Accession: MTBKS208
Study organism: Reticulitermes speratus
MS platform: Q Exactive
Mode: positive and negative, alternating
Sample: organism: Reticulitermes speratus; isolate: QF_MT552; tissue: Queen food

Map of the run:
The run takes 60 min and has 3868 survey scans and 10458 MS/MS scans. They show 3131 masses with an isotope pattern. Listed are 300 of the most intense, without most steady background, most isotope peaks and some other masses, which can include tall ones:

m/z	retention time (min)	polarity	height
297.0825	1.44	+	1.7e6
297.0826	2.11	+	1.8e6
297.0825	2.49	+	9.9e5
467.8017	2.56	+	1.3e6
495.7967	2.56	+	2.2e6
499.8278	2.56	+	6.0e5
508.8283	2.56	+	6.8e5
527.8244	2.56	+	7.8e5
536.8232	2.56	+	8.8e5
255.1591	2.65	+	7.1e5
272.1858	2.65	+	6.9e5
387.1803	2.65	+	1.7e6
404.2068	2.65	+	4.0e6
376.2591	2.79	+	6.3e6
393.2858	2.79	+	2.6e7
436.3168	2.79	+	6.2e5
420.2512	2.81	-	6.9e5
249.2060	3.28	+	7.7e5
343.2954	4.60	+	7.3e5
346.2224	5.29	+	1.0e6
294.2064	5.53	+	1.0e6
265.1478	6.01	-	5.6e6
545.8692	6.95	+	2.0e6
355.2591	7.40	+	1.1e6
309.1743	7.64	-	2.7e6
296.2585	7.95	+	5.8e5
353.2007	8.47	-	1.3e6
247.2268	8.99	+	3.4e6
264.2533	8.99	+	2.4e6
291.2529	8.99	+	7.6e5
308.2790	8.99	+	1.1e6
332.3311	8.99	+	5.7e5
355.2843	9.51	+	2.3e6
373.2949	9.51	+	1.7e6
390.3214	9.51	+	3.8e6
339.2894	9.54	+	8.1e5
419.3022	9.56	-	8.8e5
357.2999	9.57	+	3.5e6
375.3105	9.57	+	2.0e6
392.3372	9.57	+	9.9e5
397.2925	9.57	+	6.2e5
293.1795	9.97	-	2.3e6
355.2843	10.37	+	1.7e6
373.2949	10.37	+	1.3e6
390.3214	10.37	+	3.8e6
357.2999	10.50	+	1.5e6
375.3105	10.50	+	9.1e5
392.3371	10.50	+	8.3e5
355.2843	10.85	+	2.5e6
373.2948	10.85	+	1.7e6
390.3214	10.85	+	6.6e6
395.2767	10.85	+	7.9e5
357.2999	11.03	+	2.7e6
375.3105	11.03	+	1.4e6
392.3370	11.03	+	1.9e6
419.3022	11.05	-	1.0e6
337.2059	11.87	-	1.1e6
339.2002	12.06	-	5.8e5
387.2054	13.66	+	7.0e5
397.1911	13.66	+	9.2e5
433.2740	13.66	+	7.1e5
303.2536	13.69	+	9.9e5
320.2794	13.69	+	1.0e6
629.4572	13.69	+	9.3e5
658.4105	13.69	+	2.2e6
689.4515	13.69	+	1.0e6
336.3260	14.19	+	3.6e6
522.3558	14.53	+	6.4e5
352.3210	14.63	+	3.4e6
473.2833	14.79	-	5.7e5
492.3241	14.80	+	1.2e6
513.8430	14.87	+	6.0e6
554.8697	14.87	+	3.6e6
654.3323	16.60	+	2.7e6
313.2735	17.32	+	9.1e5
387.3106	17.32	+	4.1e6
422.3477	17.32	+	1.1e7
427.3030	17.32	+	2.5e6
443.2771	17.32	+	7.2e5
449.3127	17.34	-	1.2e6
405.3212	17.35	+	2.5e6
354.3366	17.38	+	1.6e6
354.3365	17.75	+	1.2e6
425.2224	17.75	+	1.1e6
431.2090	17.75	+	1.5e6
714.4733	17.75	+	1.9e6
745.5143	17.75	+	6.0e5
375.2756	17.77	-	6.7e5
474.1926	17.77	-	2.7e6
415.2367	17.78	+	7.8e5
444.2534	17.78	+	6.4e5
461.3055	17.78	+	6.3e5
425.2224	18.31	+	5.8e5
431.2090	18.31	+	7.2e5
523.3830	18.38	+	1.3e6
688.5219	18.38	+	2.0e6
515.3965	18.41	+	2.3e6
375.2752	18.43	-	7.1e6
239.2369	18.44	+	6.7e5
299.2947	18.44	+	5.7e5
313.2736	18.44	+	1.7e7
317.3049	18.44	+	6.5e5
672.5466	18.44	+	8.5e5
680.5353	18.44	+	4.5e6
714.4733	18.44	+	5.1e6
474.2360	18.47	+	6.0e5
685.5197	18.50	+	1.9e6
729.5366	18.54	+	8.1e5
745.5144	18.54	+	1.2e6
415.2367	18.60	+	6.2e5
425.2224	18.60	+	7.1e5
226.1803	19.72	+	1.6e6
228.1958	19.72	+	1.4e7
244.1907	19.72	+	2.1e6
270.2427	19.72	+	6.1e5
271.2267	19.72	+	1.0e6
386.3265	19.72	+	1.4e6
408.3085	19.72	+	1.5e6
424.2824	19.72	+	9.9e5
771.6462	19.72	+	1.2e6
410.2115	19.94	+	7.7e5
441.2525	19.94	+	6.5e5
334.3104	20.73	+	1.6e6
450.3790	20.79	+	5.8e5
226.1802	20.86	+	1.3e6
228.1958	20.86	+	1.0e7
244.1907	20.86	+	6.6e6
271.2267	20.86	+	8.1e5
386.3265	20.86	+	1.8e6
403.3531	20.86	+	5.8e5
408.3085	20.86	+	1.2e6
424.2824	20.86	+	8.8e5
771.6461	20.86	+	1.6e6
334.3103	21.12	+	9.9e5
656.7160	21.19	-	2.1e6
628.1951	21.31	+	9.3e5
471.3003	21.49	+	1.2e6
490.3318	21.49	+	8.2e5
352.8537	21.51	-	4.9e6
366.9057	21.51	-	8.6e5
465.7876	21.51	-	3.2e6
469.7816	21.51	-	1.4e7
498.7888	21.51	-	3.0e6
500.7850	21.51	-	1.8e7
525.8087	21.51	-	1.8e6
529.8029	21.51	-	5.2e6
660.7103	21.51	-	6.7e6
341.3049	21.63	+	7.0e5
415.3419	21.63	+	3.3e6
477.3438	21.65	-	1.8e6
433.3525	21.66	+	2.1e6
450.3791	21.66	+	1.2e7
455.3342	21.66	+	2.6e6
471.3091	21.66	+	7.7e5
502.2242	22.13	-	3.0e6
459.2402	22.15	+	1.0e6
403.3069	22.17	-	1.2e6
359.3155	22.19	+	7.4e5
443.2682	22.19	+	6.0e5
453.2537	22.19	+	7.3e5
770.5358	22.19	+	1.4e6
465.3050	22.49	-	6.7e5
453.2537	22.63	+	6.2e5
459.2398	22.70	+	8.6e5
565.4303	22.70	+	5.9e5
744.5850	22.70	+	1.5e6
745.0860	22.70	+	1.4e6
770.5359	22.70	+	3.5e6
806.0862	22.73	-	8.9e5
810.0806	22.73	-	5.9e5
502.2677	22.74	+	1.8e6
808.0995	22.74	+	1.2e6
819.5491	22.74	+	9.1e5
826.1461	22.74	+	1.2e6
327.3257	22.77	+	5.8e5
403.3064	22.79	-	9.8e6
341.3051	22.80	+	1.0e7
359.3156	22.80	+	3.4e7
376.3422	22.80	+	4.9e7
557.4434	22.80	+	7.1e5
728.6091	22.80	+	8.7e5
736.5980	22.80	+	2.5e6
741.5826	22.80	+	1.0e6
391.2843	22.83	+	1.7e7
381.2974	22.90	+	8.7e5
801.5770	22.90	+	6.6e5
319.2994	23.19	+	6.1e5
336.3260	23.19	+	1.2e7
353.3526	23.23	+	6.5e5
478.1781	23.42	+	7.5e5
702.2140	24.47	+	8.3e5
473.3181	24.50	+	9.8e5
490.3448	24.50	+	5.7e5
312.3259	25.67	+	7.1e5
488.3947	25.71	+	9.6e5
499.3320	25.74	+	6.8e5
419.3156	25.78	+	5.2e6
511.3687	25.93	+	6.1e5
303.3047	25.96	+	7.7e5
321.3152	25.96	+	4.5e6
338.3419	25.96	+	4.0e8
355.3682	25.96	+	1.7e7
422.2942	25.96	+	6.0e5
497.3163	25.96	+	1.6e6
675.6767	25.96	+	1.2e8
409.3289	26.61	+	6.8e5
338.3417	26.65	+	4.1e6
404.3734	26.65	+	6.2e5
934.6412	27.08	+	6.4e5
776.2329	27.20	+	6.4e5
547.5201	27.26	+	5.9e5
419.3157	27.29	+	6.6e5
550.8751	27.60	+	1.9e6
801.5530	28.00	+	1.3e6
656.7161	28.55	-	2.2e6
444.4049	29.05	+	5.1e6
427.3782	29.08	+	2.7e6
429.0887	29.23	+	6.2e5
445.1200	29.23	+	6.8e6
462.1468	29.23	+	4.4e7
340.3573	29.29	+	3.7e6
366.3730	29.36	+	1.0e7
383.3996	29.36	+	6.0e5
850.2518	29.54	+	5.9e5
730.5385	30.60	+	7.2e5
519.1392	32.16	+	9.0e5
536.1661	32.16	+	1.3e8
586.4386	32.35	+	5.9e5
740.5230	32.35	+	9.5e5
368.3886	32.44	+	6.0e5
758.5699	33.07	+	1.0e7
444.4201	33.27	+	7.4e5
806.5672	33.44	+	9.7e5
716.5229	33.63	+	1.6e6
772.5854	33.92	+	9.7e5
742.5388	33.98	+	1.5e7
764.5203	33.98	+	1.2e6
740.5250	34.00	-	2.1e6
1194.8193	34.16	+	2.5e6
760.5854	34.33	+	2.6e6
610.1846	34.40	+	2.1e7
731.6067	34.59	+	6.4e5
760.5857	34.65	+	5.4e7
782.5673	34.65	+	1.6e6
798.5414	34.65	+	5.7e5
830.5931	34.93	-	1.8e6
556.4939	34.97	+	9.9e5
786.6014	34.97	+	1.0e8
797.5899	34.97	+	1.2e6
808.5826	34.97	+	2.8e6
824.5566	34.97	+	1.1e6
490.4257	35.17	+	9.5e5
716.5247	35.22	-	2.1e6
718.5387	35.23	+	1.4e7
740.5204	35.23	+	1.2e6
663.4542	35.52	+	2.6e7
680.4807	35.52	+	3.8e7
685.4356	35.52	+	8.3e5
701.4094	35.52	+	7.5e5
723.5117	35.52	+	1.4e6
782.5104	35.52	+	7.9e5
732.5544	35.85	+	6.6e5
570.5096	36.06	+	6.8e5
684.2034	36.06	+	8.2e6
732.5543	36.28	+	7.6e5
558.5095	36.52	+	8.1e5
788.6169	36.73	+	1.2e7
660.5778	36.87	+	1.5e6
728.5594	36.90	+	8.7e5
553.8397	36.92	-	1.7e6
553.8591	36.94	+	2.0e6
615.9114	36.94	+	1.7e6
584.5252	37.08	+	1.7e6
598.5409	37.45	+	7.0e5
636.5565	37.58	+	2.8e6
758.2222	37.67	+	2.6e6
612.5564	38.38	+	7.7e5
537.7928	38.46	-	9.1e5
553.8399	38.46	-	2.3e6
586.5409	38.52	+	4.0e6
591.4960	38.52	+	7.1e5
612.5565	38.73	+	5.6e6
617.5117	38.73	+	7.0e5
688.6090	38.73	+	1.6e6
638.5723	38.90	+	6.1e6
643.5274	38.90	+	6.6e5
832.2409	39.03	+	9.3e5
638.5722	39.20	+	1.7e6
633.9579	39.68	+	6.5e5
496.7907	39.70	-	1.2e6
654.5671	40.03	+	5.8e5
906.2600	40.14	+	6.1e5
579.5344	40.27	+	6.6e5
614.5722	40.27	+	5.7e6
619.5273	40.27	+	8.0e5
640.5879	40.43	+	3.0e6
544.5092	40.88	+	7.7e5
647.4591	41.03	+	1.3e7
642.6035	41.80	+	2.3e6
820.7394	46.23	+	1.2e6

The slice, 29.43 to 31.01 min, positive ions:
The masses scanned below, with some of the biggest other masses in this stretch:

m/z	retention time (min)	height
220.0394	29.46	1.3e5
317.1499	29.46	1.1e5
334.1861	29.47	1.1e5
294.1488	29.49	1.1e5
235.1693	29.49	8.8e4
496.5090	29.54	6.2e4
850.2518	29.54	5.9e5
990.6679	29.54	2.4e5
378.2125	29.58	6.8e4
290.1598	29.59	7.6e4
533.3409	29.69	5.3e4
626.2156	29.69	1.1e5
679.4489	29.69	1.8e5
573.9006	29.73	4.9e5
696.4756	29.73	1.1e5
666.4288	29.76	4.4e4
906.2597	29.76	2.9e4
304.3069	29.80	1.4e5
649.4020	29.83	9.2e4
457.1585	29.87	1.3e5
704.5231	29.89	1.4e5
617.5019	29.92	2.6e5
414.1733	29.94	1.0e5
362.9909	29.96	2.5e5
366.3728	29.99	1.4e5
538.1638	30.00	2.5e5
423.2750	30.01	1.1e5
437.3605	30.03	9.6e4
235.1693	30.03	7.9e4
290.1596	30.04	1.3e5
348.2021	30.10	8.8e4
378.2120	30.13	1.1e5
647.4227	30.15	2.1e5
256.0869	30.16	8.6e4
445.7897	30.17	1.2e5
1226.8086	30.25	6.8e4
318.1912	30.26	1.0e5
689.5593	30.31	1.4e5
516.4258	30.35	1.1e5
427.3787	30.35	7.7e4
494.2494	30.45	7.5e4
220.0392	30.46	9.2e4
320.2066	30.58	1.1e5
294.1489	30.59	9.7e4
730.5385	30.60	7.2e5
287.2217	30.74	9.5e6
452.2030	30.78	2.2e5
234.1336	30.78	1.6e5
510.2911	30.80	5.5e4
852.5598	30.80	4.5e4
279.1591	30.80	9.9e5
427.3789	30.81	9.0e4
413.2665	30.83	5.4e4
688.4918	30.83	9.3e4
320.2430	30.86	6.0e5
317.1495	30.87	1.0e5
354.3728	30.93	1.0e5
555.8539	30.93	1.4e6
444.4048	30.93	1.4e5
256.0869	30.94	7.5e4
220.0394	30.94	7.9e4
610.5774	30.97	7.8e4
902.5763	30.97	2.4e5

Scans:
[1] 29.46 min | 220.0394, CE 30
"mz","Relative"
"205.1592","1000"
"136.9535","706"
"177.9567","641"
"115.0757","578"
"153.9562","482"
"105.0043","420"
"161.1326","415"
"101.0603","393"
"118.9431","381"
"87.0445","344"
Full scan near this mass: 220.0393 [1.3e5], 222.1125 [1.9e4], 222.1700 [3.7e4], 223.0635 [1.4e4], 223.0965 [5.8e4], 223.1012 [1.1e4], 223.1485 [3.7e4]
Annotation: No formula scored well. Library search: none.

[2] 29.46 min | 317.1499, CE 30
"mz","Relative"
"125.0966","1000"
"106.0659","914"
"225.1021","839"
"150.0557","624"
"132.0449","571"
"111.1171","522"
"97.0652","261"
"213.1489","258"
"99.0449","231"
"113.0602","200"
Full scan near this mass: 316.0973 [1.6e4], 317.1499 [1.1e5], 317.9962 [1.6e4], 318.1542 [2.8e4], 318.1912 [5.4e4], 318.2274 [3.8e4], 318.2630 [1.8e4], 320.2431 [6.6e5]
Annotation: No formula scored well. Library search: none.

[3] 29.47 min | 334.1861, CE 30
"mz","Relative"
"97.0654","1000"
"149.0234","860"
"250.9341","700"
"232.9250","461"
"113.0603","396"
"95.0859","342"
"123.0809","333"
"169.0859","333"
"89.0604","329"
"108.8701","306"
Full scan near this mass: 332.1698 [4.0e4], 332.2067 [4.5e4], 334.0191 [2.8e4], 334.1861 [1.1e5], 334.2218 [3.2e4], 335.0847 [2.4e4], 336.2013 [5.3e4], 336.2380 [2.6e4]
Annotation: No formula scored well. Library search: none.

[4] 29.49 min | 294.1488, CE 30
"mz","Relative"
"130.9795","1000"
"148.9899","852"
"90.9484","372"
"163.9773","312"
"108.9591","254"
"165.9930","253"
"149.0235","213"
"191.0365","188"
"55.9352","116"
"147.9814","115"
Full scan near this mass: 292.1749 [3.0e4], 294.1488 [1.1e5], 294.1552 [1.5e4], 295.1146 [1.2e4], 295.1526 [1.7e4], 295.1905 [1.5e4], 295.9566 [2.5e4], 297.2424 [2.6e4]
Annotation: Probably not a sample metabolite as such: iron adduct ion, FeC12H30O4+. (p = 0.83)

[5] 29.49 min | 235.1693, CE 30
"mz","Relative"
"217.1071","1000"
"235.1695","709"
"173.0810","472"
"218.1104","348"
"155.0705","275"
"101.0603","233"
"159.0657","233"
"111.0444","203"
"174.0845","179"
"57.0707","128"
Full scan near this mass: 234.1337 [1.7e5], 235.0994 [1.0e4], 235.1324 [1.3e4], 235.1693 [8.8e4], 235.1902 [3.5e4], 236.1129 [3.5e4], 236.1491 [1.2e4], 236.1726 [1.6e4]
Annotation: Best ion formula, uncertain: C15H23O2+. The call may need more than this one scan. Much of the strong signal is not assigned to this ion.

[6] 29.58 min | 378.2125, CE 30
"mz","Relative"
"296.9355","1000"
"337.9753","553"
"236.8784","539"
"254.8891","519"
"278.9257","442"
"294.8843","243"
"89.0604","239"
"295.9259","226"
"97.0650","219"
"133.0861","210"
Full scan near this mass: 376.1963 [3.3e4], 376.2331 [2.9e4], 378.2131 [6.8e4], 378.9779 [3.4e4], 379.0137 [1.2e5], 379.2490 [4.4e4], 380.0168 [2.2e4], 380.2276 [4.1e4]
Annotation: No formula scored well. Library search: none.

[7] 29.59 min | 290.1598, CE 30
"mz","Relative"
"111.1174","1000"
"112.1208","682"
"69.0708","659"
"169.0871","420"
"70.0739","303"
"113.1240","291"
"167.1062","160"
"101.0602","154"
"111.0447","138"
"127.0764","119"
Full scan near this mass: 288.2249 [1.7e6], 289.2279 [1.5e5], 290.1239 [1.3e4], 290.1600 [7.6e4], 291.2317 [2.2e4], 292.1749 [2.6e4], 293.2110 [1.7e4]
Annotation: Best ion formula, uncertain: C13H24NO6+. (p = 0.64).
Peak assignments:
169.0871 C9H13O3+ loss of C4H11NO3
167.1062 C10H15O2+ loss of C3H9NO4
127.0764 C7H11O2+ loss of C6H13NO4
111.1174 C8H15+ loss of C5H9NO6
111.0447 C6H7O2+ loss of C7H17NO4
101.0602 C5H9O2+ loss of C8H15NO4
69.0708 C5H9+

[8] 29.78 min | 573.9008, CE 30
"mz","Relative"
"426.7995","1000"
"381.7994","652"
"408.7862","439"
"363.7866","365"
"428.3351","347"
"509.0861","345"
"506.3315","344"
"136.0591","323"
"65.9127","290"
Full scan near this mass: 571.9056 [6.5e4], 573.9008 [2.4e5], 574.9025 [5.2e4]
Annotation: Reads as inorganic or metal-containing ion. (p = 0.65)

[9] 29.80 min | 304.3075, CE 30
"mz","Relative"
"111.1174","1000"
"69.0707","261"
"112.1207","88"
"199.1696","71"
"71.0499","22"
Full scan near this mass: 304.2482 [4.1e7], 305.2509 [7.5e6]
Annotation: No formula scored well. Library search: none. The spectrum may be mixed.

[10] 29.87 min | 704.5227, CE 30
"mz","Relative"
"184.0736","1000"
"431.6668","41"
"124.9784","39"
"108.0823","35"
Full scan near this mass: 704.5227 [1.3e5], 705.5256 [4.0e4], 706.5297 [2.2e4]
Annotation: Likely formula C38H74NO8P ([M+H]+, ion C38H75NO8P+). (p = 0.87). Class: Glycerophospholipids.
Peak assignments:
184.0736 C5H15NO4P+

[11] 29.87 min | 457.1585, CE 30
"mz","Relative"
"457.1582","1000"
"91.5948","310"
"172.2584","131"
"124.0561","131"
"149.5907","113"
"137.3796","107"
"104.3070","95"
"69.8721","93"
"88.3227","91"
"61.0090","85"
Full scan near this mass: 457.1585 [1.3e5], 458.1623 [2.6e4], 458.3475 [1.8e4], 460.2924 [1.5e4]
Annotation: Ion formula C21H26N2NaO8+; adduct and structure open. This ion alone may not settle the call.

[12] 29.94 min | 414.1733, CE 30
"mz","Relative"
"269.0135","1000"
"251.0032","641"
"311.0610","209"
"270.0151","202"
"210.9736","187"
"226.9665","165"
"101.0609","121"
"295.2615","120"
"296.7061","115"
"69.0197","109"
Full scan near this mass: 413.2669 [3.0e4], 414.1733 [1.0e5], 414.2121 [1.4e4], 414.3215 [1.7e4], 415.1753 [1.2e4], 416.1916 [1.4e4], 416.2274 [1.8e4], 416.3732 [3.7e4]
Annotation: Probably not a sample metabolite as such: iron adduct ion, FeC16H38O6S+. This scan alone may not settle the call. (p = 0.76)

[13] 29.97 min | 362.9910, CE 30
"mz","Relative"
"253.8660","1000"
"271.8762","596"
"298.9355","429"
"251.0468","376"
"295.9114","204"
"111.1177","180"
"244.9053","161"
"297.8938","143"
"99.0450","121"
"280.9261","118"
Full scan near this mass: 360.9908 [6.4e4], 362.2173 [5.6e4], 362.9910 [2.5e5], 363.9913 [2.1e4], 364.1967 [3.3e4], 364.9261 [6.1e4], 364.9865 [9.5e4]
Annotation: Reads as inorganic or metal-containing ion. (p = 0.80)

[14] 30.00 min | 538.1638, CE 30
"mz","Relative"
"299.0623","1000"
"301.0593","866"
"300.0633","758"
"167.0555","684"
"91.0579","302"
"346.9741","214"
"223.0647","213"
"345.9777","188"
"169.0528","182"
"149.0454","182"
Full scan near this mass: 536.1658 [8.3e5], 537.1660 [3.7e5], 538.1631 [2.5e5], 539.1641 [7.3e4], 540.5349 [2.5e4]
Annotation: Reads as siloxane background ion. (p = 0.95)

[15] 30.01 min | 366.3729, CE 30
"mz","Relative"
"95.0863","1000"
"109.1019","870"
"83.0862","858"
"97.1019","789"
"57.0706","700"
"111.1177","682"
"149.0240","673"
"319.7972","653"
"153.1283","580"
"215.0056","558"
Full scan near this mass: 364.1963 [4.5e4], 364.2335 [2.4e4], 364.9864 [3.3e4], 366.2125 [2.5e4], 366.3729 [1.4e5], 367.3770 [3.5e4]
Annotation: Best ion formula, uncertain: C24H48NO+. (p = 0.82).
Peak assignments:
153.1283 C10H17O+
111.1177 C8H15+
109.1019 C8H13+
97.1019 C7H13+
95.0863 C7H11+
83.0862 C6H11+
57.0706 C4H9+

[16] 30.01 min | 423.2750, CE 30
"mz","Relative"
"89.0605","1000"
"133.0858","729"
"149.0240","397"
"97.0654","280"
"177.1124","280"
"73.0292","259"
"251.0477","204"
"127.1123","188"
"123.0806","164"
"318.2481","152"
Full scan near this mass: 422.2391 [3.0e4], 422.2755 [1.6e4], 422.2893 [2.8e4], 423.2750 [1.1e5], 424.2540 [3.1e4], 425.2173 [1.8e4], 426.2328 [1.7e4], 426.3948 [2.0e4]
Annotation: No formula scored well. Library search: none.

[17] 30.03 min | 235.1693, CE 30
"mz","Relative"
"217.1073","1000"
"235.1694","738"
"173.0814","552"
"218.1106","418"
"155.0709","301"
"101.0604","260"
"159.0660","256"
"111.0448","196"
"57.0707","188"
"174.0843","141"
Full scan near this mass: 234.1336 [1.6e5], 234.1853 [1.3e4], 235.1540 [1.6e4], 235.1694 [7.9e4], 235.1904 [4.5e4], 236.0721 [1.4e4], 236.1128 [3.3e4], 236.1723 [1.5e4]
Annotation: Best ion formula, uncertain: C15H23O2+. The call may need more than this one scan. Much of the strong signal is not assigned to this ion.

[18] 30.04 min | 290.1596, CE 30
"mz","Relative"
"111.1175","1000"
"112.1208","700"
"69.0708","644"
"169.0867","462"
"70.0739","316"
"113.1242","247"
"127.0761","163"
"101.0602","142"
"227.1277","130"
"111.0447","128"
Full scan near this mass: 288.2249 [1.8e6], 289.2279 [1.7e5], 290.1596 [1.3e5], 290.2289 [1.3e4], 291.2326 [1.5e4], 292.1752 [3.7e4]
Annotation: Best ion formula, uncertain: C13H24NO6+. (p = 0.64).
Peak assignments:
227.1277 C12H19O4+ loss of CH5NO2
169.0867 C9H13O3+ loss of C4H11NO3
127.0761 C7H11O2+ loss of C6H13NO4
111.1175 C8H15+ loss of C5H9NO6
111.0447 C6H7O2+ loss of C7H17NO4
101.0602 C5H9O2+ loss of C8H15NO4
69.0708 C5H9+

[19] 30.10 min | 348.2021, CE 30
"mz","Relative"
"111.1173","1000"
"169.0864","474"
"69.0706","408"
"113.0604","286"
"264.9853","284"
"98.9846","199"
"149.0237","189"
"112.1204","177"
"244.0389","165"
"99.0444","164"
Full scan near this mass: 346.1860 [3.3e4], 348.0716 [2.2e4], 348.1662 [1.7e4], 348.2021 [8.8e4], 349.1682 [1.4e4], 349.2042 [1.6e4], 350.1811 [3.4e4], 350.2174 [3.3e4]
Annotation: No formula scored well. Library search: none.

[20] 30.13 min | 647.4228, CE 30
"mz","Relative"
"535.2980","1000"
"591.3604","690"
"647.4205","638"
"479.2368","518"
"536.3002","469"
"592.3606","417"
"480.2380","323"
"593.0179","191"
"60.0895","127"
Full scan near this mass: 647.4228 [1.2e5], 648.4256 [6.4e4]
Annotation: Losses from the precursor: C4H8 to 591.3604. Tentative formulas, best first: C41H60O4P+ 0.29. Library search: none.

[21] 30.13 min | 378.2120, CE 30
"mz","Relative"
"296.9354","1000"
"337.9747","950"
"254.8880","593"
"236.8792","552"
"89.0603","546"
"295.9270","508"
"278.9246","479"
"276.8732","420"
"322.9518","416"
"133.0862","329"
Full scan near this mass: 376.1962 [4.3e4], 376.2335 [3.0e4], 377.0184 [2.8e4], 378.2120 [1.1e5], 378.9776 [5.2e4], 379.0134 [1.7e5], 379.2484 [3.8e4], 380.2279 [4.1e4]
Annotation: No formula scored well. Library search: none.

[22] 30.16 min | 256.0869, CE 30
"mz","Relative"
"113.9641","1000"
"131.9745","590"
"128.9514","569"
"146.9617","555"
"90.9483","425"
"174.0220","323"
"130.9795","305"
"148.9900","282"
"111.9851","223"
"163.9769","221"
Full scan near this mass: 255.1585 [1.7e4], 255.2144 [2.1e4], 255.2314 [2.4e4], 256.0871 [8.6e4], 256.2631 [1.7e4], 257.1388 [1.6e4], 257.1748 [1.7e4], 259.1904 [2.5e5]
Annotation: Probably not a sample metabolite as such: iron adduct ion, FeC10H20N2O2+. (p = 0.95)

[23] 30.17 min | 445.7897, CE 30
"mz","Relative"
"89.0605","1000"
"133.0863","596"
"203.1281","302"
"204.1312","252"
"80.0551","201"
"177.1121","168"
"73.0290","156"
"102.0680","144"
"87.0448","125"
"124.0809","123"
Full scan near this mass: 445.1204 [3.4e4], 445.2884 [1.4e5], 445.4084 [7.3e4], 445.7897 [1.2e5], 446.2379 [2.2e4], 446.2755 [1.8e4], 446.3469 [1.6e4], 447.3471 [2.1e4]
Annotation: No formula scored well. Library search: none. The spectrum may be mixed.

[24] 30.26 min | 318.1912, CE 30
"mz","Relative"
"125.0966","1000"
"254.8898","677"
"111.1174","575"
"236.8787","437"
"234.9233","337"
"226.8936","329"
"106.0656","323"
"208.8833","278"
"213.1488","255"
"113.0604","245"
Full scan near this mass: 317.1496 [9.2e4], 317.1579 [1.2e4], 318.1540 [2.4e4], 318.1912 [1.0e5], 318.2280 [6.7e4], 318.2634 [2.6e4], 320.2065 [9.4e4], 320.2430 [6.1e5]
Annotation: Best ion formula, uncertain: C15H28NO6+. The call may need more than this one scan. (p = 0.76) The spectrum may be mixed.
Peak assignments:
213.1488 C12H21O3+ loss of C3H7NO3
125.0966 C8H13O+ loss of C7H15NO5
113.0604 C6H9O2+
111.1174 C8H15+

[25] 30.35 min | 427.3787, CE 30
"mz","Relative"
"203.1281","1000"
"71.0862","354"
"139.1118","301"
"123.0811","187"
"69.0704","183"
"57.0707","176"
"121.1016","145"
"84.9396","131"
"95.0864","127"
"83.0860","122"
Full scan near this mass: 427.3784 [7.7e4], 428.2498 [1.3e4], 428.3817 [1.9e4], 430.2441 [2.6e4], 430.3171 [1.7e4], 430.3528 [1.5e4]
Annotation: Likely formula C26H50O4 ([M+H]+, ion C26H51O4+). (p = 0.95). Class: Fatty Acyls.
Peak assignments:
203.1281 C10H19O4+
139.1118 C9H15O+
123.0811 C8H11O+
121.1016 C9H13+
95.0864 C7H11+
83.0860 C6H11+
71.0862 C5H11+
69.0704 C5H9+
57.0707 C4H9+

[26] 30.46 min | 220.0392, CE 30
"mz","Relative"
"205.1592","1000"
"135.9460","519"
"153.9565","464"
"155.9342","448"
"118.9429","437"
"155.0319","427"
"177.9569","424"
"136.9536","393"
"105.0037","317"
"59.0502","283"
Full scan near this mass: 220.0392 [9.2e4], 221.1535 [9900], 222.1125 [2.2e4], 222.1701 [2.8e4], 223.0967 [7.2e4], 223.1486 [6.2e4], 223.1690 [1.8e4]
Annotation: No formula scored well. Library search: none.

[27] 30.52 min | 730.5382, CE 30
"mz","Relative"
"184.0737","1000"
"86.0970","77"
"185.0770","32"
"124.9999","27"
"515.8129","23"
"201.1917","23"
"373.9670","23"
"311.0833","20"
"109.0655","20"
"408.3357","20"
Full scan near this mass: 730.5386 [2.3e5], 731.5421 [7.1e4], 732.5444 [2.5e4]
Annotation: [M+H]+ of PC 32:2, C40H76NO8P (rule-based lipid annotation). Only the total of carbons and double bonds is known.
Peak assignments:
184.0737 C5H15NO4P+
86.0970 C5H12N+

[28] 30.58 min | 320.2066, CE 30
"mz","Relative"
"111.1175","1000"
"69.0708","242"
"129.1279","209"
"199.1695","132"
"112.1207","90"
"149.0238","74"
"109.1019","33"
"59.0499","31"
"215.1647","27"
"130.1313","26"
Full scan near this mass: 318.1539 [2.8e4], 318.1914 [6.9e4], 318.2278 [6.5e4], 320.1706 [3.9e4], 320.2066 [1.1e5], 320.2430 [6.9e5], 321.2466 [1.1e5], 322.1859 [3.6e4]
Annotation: Likely formula C15H26O6 ([M+NH4]+, ion C15H30NO6+). (p = 0.78) The spectrum may be mixed.
Peak assignments:
199.1695 C12H23O2+ loss of C3H7NO4
149.0238 C8H5O3+
129.1279 C8H17O+ loss of C7H13NO5
111.1175 C8H15+
69.0708 C5H9+

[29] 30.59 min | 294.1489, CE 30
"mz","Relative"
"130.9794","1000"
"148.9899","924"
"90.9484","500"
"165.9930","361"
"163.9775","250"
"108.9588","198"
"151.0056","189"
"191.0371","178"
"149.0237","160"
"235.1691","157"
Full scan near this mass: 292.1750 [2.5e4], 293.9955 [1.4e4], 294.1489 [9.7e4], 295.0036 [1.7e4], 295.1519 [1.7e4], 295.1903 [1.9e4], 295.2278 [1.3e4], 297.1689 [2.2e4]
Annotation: Probably not a sample metabolite as such: iron adduct ion, FeC12H30O4+. (p = 0.83)

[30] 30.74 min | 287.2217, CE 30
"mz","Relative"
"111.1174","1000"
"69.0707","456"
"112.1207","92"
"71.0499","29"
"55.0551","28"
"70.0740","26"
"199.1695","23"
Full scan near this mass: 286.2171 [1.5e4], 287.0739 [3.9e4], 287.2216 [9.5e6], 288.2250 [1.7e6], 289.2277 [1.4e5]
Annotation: C16H30O4, seen as [M+H]+. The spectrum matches 2,2,4-Trimethyl-1,3-pentadienol diisobutyrate, CC(C)C(=O)OC(C(C)C)C(C)(C)COC(=O)C(C)C (MSI level 2).
Peak assignments:
111.1174 C8H15+ loss of C8H16O4
71.0499 C4H7O+
69.0707 C5H9+
55.0551 C4H7+

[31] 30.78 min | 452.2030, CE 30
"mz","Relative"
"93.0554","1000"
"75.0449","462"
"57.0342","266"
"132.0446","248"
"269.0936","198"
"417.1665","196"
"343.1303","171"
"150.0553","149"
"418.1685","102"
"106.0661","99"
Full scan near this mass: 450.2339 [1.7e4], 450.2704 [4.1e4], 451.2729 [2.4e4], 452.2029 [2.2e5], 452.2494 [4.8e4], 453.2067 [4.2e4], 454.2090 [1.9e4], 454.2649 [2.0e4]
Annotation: Likely formula C21H26N2O8 ([M+NH4]+, ion C21H30N3O8+). (p = 0.94). Class: Benzene and substituted derivatives.
Peak assignments:
417.1665 C21H25N2O7+ loss of H2O + NH3
343.1303 C18H19N2O5+
150.0553 C8H8NO2+
132.0446 C8H6NO+
106.0661 C7H8N+
93.0554 C3H9O3+
75.0449 C3H7O2+
57.0342 C3H5O+
Chance of each structure for C21H26N2O8 [M+NH4]+:
O=C(Nc1ccc(Cc2ccc(NC(=O)OCC(O)CO)cc2)cc1)OCC(O)CO (in silico) 0.21
O=C(Nc1ccc(Cc2ccc(NC(=O)OC(CO)CO)cc2)cc1)OC(CO)CO 0.06
something else 0.73

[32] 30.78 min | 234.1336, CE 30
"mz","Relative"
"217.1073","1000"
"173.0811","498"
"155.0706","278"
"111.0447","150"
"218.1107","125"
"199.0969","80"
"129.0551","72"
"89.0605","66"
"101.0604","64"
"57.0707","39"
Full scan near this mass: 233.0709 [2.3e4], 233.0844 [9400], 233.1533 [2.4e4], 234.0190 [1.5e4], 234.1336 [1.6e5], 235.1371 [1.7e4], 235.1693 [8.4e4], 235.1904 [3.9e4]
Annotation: Ion formula C10H20NO5+; adduct and structure open. (p = 1.00).
Peak assignments:
217.1073 C10H17O5+ loss of NH3
199.0969 C10H15O4+ loss of H2O + NH3
173.0811 C8H13O4+ loss of C2H7NO
155.0706 C8H11O3+
129.0551 C6H9O3+ loss of C4H11NO2
111.0447 C6H7O2+
101.0604 C5H9O2+ loss of C5H11NO3
89.0605 C4H9O2+ loss of C6H11NO3

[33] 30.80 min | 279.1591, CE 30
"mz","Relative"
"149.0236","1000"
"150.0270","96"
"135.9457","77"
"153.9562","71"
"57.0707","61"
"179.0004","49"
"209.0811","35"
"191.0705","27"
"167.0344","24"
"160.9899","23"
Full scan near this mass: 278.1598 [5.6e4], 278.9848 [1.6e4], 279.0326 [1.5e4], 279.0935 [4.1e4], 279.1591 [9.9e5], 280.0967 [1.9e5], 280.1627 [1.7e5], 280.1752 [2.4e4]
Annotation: Likely formula C16H22O4 ([M+H]+, ion C16H23O4+). (p = 1.00). Class: Benzene and substituted derivatives.
Peak assignments:
149.0236 C8H5O3+ loss of C8H18O
57.0707 C4H9+

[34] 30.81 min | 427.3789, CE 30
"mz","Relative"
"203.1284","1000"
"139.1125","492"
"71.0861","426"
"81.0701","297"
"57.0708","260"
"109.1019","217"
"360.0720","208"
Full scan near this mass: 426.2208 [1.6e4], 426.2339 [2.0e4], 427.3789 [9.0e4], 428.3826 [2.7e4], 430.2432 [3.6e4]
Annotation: Likely formula C26H50O4 ([M+H]+, ion C26H51O4+). (p = 0.96).
Peak assignments:
203.1284 C10H19O4+
139.1125 C9H15O+
109.1019 C8H13+
81.0701 C6H9+
71.0861 C5H11+
57.0708 C4H9+

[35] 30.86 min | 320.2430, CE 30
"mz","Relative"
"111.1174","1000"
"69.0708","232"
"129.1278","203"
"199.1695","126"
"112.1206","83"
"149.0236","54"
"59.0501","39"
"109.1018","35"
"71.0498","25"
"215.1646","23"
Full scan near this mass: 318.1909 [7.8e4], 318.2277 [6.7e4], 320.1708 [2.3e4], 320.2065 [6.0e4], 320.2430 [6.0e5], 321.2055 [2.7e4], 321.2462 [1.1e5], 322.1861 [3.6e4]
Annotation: Likely formula C16H30O5 ([M+NH4]+, ion C16H34NO5+). (p = 0.96).
Peak assignments:
199.1695 C12H23O2+ loss of C4H11NO3
129.1278 C8H17O+ loss of C8H17NO4
111.1174 C8H15+
69.0708 C5H9+

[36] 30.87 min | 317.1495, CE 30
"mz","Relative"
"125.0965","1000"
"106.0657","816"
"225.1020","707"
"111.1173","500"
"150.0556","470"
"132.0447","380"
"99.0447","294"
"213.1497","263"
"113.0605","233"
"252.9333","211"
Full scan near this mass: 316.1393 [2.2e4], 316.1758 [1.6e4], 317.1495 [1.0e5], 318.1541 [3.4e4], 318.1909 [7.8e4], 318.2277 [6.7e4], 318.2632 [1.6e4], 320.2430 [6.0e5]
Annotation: No formula scored well. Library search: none.

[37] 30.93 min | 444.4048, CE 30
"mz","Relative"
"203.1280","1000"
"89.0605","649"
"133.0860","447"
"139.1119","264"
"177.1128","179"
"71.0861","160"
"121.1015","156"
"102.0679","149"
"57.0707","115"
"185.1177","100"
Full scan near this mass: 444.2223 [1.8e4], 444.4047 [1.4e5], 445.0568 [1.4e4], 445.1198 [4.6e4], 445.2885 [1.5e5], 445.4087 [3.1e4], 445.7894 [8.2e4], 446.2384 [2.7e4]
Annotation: Likely formula C26H50O4 ([M+NH4]+, ion C26H54NO4+). (p = 0.99). Class: Fatty Acyls.
Peak assignments:
203.1280 C10H19O4+
185.1177 C10H17O3+
139.1119 C9H15O+
121.1015 C9H13+
71.0861 C5H11+
57.0707 C4H9+
Chance of each structure for C26H50O4 [M+NH4]+:
Dioctyl sebacate, CCCCCCCCOC(=O)CCCCCCCCC(=O)OCCCCCCCC 0.25
bis (2ethylhexyl) sebacate, CCCCC(CC)COC(=O)CCCCCCCCC(=O)OCC(CC)CCCC 0.11
bis(6-methylheptyl) decanedioate, CC(C)CCCCCOC(=O)CCCCCCCCC(=O)OCCCCCC(C)C 0.07
something else 0.57

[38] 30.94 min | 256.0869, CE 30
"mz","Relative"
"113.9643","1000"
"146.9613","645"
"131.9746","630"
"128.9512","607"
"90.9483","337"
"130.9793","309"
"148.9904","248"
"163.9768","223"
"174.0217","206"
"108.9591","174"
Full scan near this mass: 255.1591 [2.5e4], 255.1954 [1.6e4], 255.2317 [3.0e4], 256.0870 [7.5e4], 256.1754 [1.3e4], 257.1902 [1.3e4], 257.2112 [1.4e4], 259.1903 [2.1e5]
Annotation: Probably not a sample metabolite as such: iron adduct ion, FeC10H20N2O2+. (p = 0.95)

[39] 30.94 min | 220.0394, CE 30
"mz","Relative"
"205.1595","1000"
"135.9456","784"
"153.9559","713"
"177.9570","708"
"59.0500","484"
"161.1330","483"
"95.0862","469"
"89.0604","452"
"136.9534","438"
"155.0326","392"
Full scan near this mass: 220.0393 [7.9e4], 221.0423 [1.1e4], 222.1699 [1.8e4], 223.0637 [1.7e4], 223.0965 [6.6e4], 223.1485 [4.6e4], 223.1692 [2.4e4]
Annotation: Probably not a sample metabolite as such: iron adduct ion, FeC7H16O4+. (p = 0.72)

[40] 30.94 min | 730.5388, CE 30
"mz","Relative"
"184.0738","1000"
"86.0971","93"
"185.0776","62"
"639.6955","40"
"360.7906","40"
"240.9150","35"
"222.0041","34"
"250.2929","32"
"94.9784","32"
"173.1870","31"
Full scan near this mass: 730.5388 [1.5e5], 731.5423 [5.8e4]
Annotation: Fragments are those of a phosphatidylcholine. Mass fits PC 32:2, C40H76NO8P, as [M+H]+. Only the total of carbons and double bonds is known.
Peak assignments:
184.0738 C5H15NO4P+
86.0971 C5H12N+

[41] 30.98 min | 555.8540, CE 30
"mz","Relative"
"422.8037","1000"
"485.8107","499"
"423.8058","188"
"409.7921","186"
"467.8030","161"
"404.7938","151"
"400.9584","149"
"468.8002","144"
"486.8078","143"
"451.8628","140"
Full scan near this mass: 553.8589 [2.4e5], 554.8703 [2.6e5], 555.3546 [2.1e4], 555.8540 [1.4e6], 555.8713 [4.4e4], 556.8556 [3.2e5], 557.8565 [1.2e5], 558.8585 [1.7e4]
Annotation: Reads as inorganic or metal-containing ion. (p = 0.65)

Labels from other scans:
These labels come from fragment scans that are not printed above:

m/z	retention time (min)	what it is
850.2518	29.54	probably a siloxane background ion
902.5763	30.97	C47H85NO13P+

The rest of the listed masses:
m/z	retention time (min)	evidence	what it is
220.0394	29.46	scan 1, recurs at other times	unknown (perhaps background, or a peak's tail)
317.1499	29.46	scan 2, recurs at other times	unknown (perhaps background, or a peak's tail)
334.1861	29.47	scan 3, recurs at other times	unknown (perhaps background, or a peak's tail)
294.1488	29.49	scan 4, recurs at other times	probably an iron adduct ion (perhaps background, or a peak's tail)
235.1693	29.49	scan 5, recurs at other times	tentatively C15H23O2+ (the spectrum may be mixed) (perhaps background, or a peak's tail)
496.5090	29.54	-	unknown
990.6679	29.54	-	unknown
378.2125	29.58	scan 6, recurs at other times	unknown (perhaps background, or a peak's tail)
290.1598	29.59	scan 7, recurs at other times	tentatively C13H24NO6+ (perhaps background, or a peak's tail)
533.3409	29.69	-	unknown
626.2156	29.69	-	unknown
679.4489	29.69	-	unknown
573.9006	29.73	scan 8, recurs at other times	probably an inorganic or metal-containing ion (perhaps background, or a peak's tail)
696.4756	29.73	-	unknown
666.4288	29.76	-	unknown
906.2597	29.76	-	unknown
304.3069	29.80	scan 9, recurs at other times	unknown (perhaps background, or a peak's tail)
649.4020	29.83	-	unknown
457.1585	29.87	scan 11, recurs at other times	probably C21H26N2NaO8+ (perhaps background, or a peak's tail)
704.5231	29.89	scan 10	probably C38H74NO8P [M+H]+
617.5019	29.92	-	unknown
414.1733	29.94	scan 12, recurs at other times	probably an iron adduct ion (perhaps background, or a peak's tail)
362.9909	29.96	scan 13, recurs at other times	probably an inorganic or metal-containing ion (perhaps background, or a peak's tail)
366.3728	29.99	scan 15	tentatively C24H48NO+
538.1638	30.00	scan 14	probably a siloxane background ion
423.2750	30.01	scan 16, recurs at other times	unknown (perhaps background, or a peak's tail)
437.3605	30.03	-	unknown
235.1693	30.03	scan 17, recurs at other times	tentatively C15H23O2+ (the spectrum may be mixed) (perhaps background, or a peak's tail)
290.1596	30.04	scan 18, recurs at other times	tentatively C13H24NO6+ (perhaps background, or a peak's tail)
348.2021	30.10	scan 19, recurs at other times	unknown (perhaps background, or a peak's tail)
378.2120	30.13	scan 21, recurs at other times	unknown (perhaps background, or a peak's tail)
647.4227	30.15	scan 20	unknown
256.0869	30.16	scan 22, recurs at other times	probably an iron adduct ion (perhaps background, or a peak's tail)
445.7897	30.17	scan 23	unknown
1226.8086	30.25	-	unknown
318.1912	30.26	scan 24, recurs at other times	tentatively C15H28NO6+ (the spectrum may be mixed) (perhaps background, or a peak's tail)
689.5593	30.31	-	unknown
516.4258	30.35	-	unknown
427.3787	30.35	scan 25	probably C26H50O4 [M+H]+
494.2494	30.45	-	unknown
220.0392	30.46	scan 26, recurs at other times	unknown (perhaps background, or a peak's tail)
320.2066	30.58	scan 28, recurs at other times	probably C15H26O6 [M+NH4]+ (the spectrum may be mixed) (perhaps background, or a peak's tail)
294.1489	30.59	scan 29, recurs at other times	probably an iron adduct ion (perhaps background, or a peak's tail)
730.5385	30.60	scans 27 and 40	PC 32:2, C40H76NO8P [M+H]+
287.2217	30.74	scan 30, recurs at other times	putatively 2,2,4-Trimethyl-1,3-pentadienol diisobutyrate, C16H30O4 [M+H]+, usually a lab contaminant (perhaps background, or a peak's tail)
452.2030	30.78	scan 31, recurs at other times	probably C21H26N2O8 [M+NH4]+ (perhaps background, or a peak's tail)
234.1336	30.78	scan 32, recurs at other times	C10H20NO5+ (perhaps background, or a peak's tail)
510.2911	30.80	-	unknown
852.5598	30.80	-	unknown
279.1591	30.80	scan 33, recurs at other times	probably C16H22O4 [M+H]+ (perhaps background, or a peak's tail)
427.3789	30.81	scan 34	probably C26H50O4 [M+H]+
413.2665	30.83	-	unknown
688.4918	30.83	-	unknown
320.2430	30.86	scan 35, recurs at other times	probably C16H30O5 [M+NH4]+ (perhaps background, or a peak's tail)
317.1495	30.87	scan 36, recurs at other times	unknown (perhaps background, or a peak's tail)
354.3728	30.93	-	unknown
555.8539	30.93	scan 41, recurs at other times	probably an inorganic or metal-containing ion (perhaps background, or a peak's tail)
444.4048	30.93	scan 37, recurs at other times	probably C26H50O4 [M+NH4]+ (perhaps background, or a peak's tail)
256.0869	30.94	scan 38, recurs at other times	probably an iron adduct ion (perhaps background, or a peak's tail)
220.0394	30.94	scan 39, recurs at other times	probably an iron adduct ion (perhaps background, or a peak's tail)
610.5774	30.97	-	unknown